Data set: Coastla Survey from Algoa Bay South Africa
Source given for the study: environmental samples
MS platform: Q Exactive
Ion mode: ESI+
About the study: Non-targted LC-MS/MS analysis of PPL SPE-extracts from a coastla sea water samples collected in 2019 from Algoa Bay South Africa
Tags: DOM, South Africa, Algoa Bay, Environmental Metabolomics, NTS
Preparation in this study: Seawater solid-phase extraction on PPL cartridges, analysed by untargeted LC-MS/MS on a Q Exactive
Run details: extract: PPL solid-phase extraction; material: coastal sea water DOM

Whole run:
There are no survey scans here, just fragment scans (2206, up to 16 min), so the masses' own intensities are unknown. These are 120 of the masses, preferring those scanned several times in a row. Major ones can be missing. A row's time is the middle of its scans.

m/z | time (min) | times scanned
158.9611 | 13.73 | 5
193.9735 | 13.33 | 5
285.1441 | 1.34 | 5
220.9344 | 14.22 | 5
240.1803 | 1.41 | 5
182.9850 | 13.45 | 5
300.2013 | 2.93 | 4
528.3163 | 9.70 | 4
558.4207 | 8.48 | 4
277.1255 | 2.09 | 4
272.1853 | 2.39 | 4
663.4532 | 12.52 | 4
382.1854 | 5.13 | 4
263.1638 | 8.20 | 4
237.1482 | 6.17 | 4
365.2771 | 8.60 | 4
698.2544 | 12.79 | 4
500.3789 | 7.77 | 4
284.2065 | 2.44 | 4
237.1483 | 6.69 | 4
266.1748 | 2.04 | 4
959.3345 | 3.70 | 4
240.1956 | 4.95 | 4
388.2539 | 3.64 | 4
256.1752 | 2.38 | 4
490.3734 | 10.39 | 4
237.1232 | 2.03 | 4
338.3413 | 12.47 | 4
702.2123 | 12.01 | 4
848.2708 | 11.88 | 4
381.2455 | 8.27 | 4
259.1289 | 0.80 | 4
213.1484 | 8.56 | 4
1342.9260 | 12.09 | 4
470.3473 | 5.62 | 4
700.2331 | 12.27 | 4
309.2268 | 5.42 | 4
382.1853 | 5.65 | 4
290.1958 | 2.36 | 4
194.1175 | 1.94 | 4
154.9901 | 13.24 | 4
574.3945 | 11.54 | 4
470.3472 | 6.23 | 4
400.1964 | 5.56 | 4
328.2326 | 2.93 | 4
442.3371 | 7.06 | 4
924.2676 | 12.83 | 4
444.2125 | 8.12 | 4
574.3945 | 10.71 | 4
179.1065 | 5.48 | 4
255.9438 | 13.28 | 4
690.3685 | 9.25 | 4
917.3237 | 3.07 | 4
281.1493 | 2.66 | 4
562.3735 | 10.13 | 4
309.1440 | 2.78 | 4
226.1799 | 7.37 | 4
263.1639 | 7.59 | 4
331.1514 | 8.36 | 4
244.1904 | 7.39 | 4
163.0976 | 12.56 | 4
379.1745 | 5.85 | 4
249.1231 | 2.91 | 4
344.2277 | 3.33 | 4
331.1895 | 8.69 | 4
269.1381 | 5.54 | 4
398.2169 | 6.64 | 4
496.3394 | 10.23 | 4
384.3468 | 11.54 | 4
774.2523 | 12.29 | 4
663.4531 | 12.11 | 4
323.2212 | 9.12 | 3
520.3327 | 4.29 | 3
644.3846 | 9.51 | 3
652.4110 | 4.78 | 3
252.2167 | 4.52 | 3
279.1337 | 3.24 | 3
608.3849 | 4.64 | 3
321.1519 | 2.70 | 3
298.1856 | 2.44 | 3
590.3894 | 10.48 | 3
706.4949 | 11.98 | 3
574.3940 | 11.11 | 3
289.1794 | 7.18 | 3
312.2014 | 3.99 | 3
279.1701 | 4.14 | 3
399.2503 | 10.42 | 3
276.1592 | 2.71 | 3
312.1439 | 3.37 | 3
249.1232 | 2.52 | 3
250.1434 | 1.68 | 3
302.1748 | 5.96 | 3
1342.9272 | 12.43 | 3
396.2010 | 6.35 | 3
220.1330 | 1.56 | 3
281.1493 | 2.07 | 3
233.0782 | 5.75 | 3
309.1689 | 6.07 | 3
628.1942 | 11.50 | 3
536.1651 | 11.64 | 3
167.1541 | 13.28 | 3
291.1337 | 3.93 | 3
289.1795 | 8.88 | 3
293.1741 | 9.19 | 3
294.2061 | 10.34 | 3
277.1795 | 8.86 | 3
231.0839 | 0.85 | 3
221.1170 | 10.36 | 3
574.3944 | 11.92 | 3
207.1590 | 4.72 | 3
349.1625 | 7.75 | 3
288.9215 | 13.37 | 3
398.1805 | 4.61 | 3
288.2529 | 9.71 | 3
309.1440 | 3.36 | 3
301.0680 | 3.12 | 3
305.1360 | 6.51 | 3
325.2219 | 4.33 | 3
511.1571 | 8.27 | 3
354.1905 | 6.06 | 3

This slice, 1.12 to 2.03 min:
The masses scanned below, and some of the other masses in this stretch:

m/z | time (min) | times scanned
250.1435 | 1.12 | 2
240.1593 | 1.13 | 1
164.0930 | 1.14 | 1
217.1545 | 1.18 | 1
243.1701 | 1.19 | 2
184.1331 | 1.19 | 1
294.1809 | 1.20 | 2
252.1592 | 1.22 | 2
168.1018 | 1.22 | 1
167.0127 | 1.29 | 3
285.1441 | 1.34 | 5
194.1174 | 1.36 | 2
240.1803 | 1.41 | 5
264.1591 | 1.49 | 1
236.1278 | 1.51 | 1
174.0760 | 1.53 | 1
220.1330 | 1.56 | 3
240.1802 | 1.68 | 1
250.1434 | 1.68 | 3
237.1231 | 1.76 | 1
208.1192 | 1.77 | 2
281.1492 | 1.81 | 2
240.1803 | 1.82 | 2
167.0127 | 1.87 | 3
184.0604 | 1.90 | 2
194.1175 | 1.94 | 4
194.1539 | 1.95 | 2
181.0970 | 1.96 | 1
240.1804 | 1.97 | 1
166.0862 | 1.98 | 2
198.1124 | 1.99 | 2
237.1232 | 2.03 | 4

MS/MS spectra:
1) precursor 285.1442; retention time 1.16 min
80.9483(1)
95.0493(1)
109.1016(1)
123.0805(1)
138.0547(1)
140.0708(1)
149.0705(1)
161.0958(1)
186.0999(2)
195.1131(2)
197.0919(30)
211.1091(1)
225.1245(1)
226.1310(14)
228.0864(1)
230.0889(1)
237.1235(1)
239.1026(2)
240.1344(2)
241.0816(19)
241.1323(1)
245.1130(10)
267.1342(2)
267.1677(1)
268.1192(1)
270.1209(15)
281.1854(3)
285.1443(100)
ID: C13H20N2O5, seen as [M+H]+; assigned to Palythene, CC=CNC1=C(OC)C(=NCC(=O)O)CC(O)(CO)C1. Class: Carboxylic acids and derivatives.
Possible structures for C13H20N2O5 [M+H]+ (probability):
  0.95 Palythene, CC=CNC1=C(OC)C(=NCC(=O)O)CC(O)(CO)C1
  0.05 none of these

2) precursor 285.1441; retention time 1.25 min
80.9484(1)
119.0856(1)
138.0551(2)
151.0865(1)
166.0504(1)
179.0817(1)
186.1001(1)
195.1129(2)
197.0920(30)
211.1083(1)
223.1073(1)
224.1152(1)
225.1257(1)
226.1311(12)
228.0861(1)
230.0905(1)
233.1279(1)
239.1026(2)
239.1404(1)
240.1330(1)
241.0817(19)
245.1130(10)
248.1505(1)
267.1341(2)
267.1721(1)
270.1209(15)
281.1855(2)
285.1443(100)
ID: [M+H]+, C13H20N2O5, CC=CNC1=C(OC)C(=NCC(=O)O)CC(O)(CO)C1, Palythene [level 2] The isomer CCC=NC1=C(OC)C(=NCC(=O)O)CC(O)(CO)C1 fits about as well. Belongs to Organic acids and derivatives / Carboxylic acids and derivatives.

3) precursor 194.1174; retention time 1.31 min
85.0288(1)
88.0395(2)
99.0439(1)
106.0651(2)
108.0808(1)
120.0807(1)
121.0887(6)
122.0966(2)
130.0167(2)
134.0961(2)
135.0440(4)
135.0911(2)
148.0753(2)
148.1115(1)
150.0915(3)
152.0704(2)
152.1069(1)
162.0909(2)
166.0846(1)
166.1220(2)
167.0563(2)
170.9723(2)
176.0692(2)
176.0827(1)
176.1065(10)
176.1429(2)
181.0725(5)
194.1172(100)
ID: Ion formula C11H16NO2+; adduct and structure open. A better scan would help confirm this.

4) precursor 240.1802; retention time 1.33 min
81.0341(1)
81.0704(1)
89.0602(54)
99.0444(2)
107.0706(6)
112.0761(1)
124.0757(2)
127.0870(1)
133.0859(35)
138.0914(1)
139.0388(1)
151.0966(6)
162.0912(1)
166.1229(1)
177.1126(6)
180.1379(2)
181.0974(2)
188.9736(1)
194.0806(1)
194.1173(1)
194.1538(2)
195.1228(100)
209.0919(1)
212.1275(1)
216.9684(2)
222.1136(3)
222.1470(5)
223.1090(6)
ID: [M+NH4]+ of C10H22O5, probably 3,6,9,12-Tetraoxatetradecan-1-ol, CCOCCOCCOCCOCCO. Class: Organooxygen compounds.
Possible structures for C10H22O5 [M+NH4]+ (probability):
  0.71 3,6,9,12-Tetraoxatetradecan-1-ol, CCOCCOCCOCCOCCO
  0.29 none of these

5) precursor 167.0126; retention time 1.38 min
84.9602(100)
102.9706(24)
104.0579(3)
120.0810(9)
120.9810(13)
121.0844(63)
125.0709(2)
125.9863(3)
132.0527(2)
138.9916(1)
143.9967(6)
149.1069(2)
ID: Likely inorganic or metal-containing ion. A better scan would help confirm this.

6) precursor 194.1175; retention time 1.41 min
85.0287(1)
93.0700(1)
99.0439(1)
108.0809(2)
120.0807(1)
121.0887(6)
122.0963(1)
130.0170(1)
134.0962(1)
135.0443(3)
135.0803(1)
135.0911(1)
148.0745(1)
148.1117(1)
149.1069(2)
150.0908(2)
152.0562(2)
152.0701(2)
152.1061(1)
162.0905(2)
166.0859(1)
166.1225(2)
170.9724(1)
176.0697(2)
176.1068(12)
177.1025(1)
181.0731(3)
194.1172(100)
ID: Ion formula C11H16NO2+; adduct and structure open.

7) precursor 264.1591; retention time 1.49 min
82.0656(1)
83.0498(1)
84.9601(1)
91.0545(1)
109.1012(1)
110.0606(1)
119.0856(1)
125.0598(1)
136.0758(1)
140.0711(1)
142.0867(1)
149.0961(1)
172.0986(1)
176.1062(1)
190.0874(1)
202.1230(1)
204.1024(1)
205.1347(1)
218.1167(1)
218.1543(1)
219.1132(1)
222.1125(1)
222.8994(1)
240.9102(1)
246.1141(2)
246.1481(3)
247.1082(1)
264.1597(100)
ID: Best ion formula, uncertain: C15H22NO3+.

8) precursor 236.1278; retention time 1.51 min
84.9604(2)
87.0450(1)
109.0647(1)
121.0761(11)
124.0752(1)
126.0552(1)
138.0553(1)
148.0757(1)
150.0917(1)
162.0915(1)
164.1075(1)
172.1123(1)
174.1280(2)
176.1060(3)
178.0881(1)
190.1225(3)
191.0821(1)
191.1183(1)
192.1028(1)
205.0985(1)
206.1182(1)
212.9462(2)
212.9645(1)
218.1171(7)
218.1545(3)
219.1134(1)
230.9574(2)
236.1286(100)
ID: Best ion formula, uncertain: C13H18NO3+.

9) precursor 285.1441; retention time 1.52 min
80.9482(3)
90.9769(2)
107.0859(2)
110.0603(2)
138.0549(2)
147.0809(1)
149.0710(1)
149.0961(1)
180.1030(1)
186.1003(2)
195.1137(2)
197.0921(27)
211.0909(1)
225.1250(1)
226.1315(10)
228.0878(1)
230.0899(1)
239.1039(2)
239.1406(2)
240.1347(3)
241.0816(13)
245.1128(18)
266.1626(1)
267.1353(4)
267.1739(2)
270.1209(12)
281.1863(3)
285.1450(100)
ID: Ion C13H21N2O5+, likely [M+H]+ of C13H20N2O5; structure open. Class: Carboxylic acids and derivatives.
Possible structures for C13H20N2O5 [M+H]+ (probability):
  0.48 Palythene, CC=CNC1=C(OC)C(=NCC(=O)O)CC(O)(CO)C1
  0.52 none of these

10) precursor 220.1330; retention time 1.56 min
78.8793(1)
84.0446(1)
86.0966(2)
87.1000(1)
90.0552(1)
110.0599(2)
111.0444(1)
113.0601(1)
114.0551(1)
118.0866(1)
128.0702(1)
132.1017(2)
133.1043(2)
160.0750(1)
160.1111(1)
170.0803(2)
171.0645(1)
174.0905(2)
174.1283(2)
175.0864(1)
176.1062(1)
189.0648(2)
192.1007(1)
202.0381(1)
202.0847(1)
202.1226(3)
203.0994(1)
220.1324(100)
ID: Ion formula C13H18NO2+; adduct and structure open.

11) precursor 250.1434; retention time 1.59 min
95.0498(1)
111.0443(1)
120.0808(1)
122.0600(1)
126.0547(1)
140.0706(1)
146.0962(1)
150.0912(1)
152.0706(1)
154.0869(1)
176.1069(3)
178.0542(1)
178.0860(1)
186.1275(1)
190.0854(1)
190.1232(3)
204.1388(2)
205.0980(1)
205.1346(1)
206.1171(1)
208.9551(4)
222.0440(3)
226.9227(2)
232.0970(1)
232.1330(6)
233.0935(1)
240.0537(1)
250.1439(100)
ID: Best ion formula, uncertain: C14H20NO3+.

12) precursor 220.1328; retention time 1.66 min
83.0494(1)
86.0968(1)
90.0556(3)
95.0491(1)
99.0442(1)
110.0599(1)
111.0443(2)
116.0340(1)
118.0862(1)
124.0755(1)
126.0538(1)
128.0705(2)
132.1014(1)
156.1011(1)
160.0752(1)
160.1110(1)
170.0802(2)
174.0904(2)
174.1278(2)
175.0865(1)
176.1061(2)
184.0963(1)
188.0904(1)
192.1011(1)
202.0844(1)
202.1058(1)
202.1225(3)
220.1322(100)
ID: Candidate ion formulas, none certain: C13H18NO2+, score 0.88. If right, neutral C13H17NO2, [M+H]+. Losses from the precursor: H2O to 202.1225, C2H4 to 192.1011, CH2O2 to 174.1278. By mass alone: 174.1278 C12H16N+, 128.0705 C6H10NO2+, 111.0443 C6H7O2+, 99.0442 C5H7O2+, 90.0556 C3H8NO2+.

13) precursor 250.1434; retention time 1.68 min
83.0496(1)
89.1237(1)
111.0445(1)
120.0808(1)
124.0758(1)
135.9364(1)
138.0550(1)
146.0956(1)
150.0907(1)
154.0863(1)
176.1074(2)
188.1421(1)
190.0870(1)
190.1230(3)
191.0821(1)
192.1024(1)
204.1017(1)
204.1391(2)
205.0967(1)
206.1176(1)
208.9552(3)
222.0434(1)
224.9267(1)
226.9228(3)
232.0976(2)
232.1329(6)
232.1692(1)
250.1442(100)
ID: Ion formula C14H20NO3+; adduct and structure open.

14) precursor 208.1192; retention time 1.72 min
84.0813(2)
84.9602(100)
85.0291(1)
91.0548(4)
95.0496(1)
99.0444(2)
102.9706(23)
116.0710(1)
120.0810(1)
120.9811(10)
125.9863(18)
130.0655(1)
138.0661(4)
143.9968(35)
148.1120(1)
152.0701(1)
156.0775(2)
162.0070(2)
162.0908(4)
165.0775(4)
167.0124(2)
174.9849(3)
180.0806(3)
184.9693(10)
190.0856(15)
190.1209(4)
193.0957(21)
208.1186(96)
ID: Best ion formula, uncertain: C9H14N5O+. The call may need more than this one scan.

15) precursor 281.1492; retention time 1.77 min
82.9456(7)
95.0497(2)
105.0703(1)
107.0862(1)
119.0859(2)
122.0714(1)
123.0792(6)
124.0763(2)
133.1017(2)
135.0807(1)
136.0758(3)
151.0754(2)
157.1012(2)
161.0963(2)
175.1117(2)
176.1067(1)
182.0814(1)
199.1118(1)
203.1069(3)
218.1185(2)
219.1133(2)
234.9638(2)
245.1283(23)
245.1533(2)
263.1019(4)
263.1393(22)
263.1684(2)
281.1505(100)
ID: Ion formula C14H21N2O4+; adduct and structure open. A better scan would help confirm this.

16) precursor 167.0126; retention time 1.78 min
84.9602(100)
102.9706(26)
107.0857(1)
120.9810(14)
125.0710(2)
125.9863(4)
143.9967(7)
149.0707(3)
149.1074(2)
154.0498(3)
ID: Likely inorganic or metal-containing ion.

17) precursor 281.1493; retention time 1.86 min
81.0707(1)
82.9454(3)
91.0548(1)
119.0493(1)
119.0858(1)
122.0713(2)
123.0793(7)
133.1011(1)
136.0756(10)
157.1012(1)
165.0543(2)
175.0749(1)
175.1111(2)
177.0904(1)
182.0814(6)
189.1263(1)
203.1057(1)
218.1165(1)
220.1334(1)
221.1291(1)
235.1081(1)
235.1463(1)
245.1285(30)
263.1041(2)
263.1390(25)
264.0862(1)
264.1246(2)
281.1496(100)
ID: Ion formula C14H21N2O4+; adduct and structure open.

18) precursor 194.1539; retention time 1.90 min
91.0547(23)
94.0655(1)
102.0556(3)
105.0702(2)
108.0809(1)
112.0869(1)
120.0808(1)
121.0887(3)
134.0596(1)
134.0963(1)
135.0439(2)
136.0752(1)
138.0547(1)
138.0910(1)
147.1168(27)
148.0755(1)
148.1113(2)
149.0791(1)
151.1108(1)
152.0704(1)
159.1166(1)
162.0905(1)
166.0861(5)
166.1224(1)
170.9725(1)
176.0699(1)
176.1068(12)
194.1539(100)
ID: Ion C12H20NO+, likely [M+H]+ of C12H19NO; structure open.

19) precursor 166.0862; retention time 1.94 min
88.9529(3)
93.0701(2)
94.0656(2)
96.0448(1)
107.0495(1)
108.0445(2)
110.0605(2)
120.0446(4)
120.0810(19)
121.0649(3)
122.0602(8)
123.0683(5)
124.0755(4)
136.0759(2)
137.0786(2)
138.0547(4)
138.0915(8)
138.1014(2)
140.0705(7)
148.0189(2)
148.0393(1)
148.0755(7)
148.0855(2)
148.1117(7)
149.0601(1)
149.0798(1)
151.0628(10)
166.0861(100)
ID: Ion formula C9H12NO2+; adduct and structure open.

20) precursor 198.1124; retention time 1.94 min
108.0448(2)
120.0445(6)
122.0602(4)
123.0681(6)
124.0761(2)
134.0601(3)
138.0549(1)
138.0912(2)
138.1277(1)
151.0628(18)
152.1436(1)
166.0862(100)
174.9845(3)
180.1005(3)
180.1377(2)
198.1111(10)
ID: Ion formula C10H16NO3+; adduct and structure open.

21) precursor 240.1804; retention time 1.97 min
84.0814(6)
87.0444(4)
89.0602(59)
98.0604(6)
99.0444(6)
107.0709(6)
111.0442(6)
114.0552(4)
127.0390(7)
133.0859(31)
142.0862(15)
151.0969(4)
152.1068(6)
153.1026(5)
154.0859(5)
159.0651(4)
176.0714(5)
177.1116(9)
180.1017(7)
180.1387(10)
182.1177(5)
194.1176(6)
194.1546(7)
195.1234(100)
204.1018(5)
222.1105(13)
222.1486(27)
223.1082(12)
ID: Ion C10H26NO5+, likely [M+NH4]+ of C10H22O5; structure open. Class: Organooxygen compounds.
Possible structures for C10H22O5 [M+NH4]+ (probability):
  0.43 3,6,9,12-Tetraoxatetradecan-1-ol, CCOCCOCCOCCOCCO
  0.57 none of these

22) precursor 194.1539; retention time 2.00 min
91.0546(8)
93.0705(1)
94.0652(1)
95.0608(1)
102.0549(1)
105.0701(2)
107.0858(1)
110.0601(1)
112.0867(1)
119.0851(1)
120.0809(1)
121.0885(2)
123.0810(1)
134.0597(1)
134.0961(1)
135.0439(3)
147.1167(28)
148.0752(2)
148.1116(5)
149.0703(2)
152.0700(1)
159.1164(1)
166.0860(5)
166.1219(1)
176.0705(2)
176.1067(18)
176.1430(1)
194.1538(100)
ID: Ion C12H20NO+, likely [M+H]+ of C12H19NO; structure open.

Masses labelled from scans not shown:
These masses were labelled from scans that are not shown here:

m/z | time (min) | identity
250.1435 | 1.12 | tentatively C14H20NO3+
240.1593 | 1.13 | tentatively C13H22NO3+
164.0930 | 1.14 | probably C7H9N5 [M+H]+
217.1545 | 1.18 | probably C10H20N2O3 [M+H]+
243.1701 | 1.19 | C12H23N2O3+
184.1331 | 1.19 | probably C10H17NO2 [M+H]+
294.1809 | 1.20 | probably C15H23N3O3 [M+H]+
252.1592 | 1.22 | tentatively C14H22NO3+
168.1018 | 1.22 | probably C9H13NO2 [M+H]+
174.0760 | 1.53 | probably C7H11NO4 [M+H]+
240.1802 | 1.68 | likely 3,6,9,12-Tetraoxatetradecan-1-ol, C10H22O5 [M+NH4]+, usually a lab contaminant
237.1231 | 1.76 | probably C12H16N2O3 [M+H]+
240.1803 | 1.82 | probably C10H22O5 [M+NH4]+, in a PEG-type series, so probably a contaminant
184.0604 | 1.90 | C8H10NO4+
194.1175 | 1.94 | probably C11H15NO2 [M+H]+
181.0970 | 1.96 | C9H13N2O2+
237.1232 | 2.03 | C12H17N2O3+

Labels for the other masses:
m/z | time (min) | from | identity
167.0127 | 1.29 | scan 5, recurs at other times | probably an inorganic or metal-containing ion (perhaps background, or a peak's tail)
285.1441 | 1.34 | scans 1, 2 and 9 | Palythene, C13H20N2O5 [M+H]+
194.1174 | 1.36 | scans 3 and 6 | probably C11H16NO2+
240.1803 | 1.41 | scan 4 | likely 3,6,9,12-Tetraoxatetradecan-1-ol, C10H22O5 [M+NH4]+, usually a lab contaminant
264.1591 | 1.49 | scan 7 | tentatively C15H22NO3+
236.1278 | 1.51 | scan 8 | tentatively C13H18NO3+
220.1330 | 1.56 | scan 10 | C13H18NO2+
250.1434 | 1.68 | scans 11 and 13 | tentatively C14H20NO3+
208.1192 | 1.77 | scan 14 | tentatively C9H14N5O+
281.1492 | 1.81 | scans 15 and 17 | probably C14H21N2O4+
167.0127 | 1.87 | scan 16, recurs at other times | probably an inorganic or metal-containing ion (perhaps background, or a peak's tail)
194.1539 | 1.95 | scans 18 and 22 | probably C12H19NO [M+H]+
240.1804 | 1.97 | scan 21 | probably C10H22O5 [M+NH4]+, in a PEG-type series, so probably a contaminant
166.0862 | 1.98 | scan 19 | C9H12NO2+
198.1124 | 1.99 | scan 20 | C10H16NO3+